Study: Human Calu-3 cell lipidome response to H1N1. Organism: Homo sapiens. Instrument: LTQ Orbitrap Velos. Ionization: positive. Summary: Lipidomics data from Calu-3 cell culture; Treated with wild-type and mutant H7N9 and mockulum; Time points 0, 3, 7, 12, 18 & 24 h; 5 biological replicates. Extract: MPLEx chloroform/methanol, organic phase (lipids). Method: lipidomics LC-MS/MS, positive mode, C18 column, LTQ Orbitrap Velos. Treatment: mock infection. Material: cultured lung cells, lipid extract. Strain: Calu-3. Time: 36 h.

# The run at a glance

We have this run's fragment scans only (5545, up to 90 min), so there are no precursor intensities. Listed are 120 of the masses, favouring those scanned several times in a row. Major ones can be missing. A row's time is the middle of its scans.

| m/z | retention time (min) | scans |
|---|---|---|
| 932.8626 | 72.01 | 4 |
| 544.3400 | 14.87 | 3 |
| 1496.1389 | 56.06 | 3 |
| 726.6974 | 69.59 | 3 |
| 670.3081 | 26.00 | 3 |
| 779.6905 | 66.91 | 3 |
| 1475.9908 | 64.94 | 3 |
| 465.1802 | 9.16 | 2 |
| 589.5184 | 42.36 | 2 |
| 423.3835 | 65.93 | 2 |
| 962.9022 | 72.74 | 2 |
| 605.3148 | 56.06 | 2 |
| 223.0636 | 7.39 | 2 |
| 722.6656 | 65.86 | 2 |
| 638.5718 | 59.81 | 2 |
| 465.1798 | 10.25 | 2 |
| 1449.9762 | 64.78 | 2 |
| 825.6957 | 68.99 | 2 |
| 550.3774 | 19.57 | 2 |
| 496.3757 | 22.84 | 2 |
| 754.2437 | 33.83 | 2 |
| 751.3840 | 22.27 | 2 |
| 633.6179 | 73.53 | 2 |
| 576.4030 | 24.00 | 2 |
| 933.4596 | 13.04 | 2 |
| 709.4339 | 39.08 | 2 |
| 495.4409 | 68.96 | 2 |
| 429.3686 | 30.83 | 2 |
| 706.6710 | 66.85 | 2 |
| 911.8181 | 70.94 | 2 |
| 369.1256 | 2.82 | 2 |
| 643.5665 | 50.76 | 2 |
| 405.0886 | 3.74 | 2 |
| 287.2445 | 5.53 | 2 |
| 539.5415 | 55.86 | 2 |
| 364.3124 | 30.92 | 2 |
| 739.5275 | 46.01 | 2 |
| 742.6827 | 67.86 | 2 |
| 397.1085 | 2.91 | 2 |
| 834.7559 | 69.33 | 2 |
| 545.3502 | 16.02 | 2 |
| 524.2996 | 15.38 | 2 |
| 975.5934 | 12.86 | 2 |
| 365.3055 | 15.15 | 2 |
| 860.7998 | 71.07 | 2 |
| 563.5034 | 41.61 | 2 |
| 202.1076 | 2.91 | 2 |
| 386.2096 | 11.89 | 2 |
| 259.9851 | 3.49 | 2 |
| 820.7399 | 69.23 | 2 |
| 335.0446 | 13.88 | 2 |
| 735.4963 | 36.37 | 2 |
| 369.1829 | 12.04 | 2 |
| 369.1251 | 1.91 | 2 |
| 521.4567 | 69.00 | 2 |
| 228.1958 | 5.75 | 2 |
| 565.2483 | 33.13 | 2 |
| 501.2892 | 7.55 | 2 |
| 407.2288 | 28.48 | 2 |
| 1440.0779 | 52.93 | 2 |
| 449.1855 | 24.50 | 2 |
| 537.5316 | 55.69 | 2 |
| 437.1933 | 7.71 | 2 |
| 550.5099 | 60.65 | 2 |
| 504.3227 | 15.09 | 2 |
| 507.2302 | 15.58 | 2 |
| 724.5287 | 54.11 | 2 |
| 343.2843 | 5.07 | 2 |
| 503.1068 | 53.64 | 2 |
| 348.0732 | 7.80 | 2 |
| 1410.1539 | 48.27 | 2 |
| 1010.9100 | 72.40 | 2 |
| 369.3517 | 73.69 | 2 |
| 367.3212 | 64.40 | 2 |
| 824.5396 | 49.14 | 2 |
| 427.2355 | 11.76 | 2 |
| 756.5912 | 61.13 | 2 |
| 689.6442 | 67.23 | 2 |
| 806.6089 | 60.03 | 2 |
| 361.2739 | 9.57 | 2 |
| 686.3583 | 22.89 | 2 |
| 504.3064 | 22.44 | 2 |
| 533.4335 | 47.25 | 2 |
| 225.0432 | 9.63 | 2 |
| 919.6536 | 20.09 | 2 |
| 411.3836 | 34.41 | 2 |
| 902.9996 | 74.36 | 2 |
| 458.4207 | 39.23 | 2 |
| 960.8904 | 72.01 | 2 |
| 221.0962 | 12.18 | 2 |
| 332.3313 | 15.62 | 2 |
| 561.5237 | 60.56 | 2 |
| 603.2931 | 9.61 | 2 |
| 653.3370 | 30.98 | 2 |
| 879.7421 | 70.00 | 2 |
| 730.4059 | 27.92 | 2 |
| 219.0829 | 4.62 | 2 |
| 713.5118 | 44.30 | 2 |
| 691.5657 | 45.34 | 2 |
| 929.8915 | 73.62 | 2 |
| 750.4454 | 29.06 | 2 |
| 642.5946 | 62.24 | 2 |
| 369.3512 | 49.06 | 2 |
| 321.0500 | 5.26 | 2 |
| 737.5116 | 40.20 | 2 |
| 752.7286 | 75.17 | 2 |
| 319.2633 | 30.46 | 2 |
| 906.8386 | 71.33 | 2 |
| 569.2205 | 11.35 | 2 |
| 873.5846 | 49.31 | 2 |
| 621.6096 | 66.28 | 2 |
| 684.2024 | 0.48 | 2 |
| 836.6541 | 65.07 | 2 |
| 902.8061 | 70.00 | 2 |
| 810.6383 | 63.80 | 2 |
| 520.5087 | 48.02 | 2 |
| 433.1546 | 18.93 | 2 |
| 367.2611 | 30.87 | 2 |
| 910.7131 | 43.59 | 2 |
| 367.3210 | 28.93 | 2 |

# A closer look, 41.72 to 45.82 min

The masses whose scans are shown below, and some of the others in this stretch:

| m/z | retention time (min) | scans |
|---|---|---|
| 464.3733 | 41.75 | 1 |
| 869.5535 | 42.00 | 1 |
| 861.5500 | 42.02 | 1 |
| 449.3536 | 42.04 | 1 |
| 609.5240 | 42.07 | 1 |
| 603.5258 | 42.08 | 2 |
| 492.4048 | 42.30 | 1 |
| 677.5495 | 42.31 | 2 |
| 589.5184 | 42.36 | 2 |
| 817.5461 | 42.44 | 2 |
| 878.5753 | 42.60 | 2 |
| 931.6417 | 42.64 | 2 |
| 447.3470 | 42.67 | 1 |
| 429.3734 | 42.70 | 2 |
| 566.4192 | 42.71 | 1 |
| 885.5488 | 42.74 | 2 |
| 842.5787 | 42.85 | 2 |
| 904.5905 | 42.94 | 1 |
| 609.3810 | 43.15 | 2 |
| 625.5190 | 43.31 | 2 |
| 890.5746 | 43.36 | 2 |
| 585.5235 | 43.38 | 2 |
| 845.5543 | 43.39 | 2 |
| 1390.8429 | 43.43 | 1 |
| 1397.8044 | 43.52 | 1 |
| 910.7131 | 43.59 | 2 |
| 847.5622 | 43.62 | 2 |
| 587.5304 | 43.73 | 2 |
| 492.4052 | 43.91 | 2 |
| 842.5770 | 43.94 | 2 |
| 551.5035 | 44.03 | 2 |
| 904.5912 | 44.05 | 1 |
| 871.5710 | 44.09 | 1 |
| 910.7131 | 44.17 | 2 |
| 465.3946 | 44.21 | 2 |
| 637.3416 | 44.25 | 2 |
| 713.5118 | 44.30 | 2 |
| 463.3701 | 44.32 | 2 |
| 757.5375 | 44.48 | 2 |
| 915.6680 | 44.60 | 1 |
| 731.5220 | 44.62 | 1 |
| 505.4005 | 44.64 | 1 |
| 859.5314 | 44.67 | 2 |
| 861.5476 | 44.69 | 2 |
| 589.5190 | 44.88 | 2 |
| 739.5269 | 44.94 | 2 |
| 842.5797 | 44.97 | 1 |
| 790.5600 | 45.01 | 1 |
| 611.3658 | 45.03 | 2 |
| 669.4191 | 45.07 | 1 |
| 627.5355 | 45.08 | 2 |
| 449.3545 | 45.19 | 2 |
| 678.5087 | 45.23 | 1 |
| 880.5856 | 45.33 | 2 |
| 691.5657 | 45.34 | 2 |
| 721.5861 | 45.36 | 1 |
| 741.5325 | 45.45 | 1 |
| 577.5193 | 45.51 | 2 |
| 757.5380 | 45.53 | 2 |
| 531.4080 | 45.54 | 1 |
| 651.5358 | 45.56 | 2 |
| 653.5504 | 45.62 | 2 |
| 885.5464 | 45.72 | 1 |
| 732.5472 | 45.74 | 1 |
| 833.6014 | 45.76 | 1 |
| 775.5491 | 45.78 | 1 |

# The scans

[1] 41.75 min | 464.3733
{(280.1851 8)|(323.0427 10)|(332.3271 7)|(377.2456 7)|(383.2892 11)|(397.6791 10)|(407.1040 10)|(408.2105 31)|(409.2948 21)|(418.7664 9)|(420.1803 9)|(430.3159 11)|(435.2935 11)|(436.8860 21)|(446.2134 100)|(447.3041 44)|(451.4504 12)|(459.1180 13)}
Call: Best ion formula, uncertain: C28H50NO4+.

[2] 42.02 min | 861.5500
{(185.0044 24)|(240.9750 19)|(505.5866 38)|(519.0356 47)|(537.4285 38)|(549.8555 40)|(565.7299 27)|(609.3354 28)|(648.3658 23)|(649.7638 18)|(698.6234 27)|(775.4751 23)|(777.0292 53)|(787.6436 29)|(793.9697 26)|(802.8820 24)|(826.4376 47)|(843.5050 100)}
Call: Best ion formula, uncertain: C45H82O13P+. This ion alone may not settle the call.

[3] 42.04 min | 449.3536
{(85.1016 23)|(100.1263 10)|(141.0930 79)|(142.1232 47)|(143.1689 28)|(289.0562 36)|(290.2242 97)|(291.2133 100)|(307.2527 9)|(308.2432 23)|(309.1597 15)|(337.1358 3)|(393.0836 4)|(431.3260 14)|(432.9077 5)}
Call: By mass alone: 142.1232 C8H16NO+, 85.1016 C6H13+.

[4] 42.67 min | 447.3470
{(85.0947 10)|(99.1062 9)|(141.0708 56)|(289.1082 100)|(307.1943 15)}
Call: Best ion formula, uncertain: C28H47O4+. This scan alone may not settle the call. Much of the strong signal is not assigned to this ion.

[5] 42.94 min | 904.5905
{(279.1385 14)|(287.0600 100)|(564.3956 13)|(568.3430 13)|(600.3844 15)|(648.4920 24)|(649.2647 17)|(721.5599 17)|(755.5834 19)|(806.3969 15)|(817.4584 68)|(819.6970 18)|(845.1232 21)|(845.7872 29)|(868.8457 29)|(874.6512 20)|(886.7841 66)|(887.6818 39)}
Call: Best ion formula, uncertain: C47H87NO13P+.

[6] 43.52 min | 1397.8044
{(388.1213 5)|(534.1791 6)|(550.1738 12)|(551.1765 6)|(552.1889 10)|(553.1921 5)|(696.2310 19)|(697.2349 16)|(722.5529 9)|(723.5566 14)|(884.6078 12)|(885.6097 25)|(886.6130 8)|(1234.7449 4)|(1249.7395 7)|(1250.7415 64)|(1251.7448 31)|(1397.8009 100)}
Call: Tentatively CCCCCCCCCCCCCC=CC(O)C(COC1OC(CO)C(OC2OC(CO)C(O)C(OC3OC(CO)C(OC4OC(CO)C(O)C(O)C4OC4OC(C)C(O)C(O)C4O)C(O)C3NC(C)=O)C2O)C(O)C1O)NC(=O)CCCCCCCCCCCCCCC or a related isomer (C66H120N2O27, [M+Na]+). The selected precursor is its M+2 isotope peak.

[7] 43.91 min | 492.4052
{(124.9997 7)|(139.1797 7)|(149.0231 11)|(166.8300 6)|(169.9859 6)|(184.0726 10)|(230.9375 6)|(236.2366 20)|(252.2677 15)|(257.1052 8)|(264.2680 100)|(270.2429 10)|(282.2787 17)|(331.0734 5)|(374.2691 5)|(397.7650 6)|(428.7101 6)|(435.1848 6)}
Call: Best ion formula, uncertain: C30H54NO4+. The call may need more than this one scan.
Assigned peaks:
- 149.0231 C8H5O3+
- 236.2366 C16H30N+
- 252.2677 C17H34N+
- 264.2680 C18H34N+
- 270.2429 C16H32NO2+
- 282.2787 C18H36NO+

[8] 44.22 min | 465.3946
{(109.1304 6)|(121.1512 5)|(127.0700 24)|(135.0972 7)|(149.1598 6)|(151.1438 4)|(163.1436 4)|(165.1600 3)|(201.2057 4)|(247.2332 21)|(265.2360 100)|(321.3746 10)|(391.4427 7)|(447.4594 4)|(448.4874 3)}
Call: Ion formula C29H53O4+; adduct and structure open. This scan alone may not settle the call.

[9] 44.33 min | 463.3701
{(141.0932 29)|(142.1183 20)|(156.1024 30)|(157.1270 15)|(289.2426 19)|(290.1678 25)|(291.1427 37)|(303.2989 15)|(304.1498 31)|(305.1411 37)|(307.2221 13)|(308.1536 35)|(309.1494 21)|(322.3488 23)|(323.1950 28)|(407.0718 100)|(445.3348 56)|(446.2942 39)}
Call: By mass alone: 156.1024 C8H14NO2+.

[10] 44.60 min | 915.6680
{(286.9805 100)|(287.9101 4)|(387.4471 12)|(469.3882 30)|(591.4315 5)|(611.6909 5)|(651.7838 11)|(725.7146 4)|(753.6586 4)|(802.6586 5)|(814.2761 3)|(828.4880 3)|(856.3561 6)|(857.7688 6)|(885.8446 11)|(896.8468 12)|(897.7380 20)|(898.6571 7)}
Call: Best ion formula, uncertain: C56H92NaO8+.

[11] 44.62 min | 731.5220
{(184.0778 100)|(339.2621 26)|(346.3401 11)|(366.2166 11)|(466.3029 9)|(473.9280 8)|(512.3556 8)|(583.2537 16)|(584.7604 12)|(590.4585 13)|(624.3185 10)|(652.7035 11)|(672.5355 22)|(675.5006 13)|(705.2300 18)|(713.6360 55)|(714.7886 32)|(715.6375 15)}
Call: Best ion formula, uncertain: C40H76O9P+. Much of the strong signal is not assigned to this ion.

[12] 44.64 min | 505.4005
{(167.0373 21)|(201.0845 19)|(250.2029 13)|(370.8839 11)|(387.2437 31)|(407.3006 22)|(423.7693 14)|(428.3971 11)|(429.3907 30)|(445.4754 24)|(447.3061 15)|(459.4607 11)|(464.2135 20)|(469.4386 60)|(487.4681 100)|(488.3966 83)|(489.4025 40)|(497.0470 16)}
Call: Best ion formula, uncertain: C30H53N2O4+.

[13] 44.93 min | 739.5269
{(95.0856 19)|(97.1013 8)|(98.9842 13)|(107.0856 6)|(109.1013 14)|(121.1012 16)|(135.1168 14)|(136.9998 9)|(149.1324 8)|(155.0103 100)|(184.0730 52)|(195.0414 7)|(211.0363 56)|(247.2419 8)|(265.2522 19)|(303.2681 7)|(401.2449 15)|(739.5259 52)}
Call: Tentative formulas, best first: C42H76O8P+ 0.66. If right, neutral C42H75O8P, [M+H]+. Under C42H76O8P+: assigned ions: 401.2449 C21H38O5P+, 303.2681 C21H35O+, 265.2522 C18H33O+, 247.2419 C18H31+, 211.0363 C6H12O6P+, 195.0414 C6H12O5P+, 155.0103 C3H8O5P+, 149.1324 C11H17+, 136.9998 C3H6O4P+, 135.1168 C10H15+, 121.1012 C9H13+, 109.1013 C8H13+, 107.0856 C8H11+, 98.9842 H4O4P+, 97.1013 C7H13+, 95.0856 C7H11+.

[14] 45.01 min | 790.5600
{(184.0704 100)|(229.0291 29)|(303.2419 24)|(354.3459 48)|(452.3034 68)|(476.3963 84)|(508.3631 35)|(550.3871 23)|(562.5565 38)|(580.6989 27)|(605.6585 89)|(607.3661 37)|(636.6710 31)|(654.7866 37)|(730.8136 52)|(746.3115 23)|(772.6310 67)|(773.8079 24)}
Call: Best ion formula, uncertain: C42H81NO10P+.

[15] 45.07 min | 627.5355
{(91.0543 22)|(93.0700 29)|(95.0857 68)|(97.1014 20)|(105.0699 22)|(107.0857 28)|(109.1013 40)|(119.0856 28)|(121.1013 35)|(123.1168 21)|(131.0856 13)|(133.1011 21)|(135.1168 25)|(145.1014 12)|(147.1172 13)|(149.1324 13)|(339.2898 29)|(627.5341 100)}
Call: Likely formula C41H72O5 ([M+H-H2O]+, ion C41H71O4+). Class: Glycerolipids.
Assigned peaks:
- 91.0543 C7H7+
- 93.0700 C7H9+
- 95.0857 C7H11+
- 97.1014 C7H13+
- 105.0699 C8H9+
- 107.0857 C8H11+
- 109.1013 C8H13+
- 119.0856 C9H11+
- 121.1013 C9H13+
- 123.1168 C9H15+
- 131.0856 C10H11+
- 133.1011 C10H13+
- 135.1168 C10H15+
- 145.1014 C11H13+
- 147.1172 C11H15+
- 149.1324 C11H17+
- 339.2898 C21H39O3+
- 627.5341 C41H71O4+ (precursor)

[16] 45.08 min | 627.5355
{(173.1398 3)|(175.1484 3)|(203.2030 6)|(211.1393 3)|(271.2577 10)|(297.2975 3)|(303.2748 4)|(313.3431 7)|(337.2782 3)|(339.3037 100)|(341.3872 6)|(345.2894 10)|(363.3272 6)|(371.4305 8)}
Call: Likely formula C41H72O5 ([M+H-H2O]+, ion C41H71O4+). Class: Glycerolipids. This scan alone may not settle the call.
Assigned peaks:
- 339.3037 C25H39+
- 363.3272 C24H43O2+

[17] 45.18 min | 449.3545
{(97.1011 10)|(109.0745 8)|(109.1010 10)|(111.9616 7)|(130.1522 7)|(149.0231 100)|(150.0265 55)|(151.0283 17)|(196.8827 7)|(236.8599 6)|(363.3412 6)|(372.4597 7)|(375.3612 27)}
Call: By mass alone: 109.1010 C8H13+, 97.1011 C7H13+.

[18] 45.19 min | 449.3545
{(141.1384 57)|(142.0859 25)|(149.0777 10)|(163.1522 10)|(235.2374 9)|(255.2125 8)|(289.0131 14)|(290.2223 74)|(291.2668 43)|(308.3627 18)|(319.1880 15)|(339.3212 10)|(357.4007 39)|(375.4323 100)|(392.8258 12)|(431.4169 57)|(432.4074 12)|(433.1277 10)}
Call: By mass alone: 142.0859 C7H12NO2+, 141.1384 C8H17N2+.

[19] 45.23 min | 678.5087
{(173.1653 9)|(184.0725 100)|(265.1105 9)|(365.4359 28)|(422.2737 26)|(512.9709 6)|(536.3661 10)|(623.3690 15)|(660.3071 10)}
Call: Level 3: PC 28:0 | C36H72NO8P | [M+H]+.
Assigned peaks:
- 184.0725 C5H15NO4P+

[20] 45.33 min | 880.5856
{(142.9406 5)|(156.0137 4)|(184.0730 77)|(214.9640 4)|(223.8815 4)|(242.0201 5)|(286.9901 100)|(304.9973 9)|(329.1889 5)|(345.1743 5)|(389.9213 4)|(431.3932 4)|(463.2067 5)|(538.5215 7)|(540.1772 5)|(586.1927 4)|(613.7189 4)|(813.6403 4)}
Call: PC 44:11, C52H82NO8P, [M+H]+; phosphatidylcholine by its class-specific fragments.
Assigned peaks:
- 184.0730 C5H15NO4P+
- 463.2067 C35H27O+
- 538.5215 C34H68NO3+

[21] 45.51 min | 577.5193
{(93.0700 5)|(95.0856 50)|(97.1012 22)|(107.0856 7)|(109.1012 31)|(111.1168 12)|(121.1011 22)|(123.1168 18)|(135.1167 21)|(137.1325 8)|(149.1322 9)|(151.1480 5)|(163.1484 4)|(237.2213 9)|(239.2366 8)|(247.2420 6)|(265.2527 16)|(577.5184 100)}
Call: Ion formula C37H69O4+; adduct and structure open. Class: Glycerolipids.
Assigned peaks:
- 93.0700 C7H9+
- 95.0856 C7H11+
- 97.1012 C7H13+
- 107.0856 C8H11+
- 109.1012 C8H13+
- 111.1168 C8H15+
- 121.1011 C9H13+
- 123.1168 C9H15+
- 135.1167 C10H15+
- 137.1325 C10H17+
- 149.1322 C11H17+
- 151.1480 C11H19+
- 163.1484 C12H19+
- 237.2213 C16H29O+
- 239.2366 C16H31O+
- 247.2420 C18H31+
- 265.2527 C18H33O+
- 577.5184 C37H69O4+ (precursor)

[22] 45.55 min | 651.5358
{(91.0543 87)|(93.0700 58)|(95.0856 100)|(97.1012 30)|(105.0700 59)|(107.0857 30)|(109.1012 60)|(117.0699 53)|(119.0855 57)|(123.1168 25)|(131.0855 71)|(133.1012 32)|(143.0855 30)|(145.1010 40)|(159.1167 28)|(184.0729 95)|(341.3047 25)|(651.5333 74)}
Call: Formula only (level 4): ion C43H71O4+; adduct uncertain.
Assigned peaks:
- 91.0543 C7H7+
- 93.0700 C7H9+
- 95.0856 C7H11+
- 97.1012 C7H13+
- 105.0700 C8H9+
- 107.0857 C8H11+
- 109.1012 C8H13+
- 117.0699 C9H9+
- 119.0855 C9H11+
- 123.1168 C9H15+
- 131.0855 C10H11+
- 133.1012 C10H13+
- 143.0855 C11H11+
- 145.1010 C11H13+
- 159.1167 C12H15+
- 341.3047 C21H41O3+
- 651.5333 C43H71O4+ (precursor)

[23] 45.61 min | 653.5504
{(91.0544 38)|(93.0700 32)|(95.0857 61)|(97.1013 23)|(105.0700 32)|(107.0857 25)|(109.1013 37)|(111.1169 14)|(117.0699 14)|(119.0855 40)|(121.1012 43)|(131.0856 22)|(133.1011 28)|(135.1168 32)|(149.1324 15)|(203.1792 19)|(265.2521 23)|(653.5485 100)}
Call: Ion formula C43H73O4+; adduct and structure open. Class: Glycerolipids.
Assigned peaks:
- 91.0544 C7H7+
- 93.0700 C7H9+
- 95.0857 C7H11+
- 97.1013 C7H13+
- 105.0700 C8H9+
- 107.0857 C8H11+
- 109.1013 C8H13+
- 111.1169 C8H15+
- 117.0699 C9H9+
- 119.0855 C9H11+
- 121.1012 C9H13+
- 131.0856 C10H11+
- 133.1011 C10H13+
- 135.1168 C10H15+
- 149.1324 C11H17+
- 203.1792 C15H23+
- 265.2521 C18H33O+
- 653.5485 C43H73O4+ (precursor)

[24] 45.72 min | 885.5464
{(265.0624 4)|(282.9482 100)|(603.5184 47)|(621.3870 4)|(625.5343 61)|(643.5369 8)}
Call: Tentatively the lipid PI 38:5 (C47H81O13P, [M+H]+). This ion alone may not settle the call.
Assigned peaks:
- 282.9482 C6H4O11P+
- 603.5184 C35H71O7+

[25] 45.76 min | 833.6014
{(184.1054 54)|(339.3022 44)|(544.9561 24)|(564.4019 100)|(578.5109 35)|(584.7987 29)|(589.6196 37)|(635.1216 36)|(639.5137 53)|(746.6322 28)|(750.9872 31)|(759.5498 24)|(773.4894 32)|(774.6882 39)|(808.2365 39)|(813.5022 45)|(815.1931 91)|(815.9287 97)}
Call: Best ion formula, uncertain: C44H86N2O10P+. This ion alone may not settle the call.

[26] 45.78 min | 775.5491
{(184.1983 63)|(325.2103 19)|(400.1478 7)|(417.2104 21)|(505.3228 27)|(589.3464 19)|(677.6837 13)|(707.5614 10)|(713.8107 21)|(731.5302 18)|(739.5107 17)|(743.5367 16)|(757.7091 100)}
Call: Best ion formula, uncertain: C42H80O10P+. This ion alone may not settle the call.

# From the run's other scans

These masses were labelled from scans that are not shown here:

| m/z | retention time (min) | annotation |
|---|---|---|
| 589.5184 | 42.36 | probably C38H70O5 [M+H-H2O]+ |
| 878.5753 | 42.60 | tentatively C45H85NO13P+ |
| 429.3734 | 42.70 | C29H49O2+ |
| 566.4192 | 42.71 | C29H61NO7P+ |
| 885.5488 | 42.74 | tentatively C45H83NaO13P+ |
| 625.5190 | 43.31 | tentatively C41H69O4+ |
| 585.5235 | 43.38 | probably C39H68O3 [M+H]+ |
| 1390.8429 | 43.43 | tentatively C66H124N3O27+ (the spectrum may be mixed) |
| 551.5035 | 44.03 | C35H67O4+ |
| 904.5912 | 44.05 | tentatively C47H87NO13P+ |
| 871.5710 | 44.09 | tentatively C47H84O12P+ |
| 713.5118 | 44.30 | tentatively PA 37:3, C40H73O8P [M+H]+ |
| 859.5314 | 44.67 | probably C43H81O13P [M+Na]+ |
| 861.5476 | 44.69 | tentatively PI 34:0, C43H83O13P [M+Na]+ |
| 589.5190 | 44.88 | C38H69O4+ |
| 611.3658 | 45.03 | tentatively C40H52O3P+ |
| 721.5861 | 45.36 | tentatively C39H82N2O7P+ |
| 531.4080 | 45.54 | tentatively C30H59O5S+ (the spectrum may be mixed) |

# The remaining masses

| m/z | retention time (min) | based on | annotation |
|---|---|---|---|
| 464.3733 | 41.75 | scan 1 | tentatively C28H50NO4+ |
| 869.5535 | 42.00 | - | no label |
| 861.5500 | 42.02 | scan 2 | tentatively C45H82O13P+ |
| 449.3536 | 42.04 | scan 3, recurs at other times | no label (perhaps background, or a peak's tail) |
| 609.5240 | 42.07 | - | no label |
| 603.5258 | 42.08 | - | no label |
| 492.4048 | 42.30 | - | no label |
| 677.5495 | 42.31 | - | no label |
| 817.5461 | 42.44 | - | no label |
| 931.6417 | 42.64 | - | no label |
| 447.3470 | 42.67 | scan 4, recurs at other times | tentatively C28H47O4+ (the spectrum may be mixed) (perhaps background, or a peak's tail) |
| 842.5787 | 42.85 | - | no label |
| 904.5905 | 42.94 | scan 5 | tentatively C47H87NO13P+ |
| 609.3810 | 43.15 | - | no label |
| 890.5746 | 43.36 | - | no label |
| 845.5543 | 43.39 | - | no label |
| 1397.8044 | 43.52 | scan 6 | perhaps an isotope peak of C66H120N2NaO27+ |
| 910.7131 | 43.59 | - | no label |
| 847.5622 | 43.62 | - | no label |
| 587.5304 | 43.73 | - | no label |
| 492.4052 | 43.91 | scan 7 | tentatively C30H54NO4+ |
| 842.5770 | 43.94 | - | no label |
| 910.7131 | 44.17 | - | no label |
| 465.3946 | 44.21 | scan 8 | probably C29H53O4+ |
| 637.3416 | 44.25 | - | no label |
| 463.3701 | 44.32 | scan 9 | no label |
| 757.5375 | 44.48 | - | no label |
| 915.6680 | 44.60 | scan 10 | tentatively C56H92NaO8+ |
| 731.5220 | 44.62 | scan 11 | tentatively C40H76O9P+ (the spectrum may be mixed) |
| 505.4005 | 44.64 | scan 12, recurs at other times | tentatively C30H53N2O4+ (perhaps background, or a peak's tail) |
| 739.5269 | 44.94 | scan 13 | no label |
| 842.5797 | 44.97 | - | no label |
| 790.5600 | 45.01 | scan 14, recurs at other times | tentatively C42H81NO10P+ (perhaps background, or a peak's tail) |
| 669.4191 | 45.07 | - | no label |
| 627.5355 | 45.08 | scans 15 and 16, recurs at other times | probably C41H72O5 [M+H-H2O]+ (perhaps background, or a peak's tail) |
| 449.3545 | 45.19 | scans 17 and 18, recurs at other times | no label (perhaps background, or a peak's tail) |
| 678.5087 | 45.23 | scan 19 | PC 28:0, C36H72NO8P [M+H]+ |
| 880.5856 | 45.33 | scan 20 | PC 44:11, C52H82NO8P [M+H]+ |
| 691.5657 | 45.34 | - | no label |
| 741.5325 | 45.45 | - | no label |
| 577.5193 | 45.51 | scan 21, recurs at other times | C37H69O4+ (perhaps background, or a peak's tail) |
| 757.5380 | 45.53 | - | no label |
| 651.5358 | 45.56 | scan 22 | C43H71O4+ |
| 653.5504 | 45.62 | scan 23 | C43H73O4+ |
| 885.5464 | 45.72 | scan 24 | tentatively PI 38:5, C47H81O13P [M+H]+ |
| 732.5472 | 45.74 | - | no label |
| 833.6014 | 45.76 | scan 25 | tentatively C44H86N2O10P+ |
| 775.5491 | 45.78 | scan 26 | tentatively C42H80O10P+ |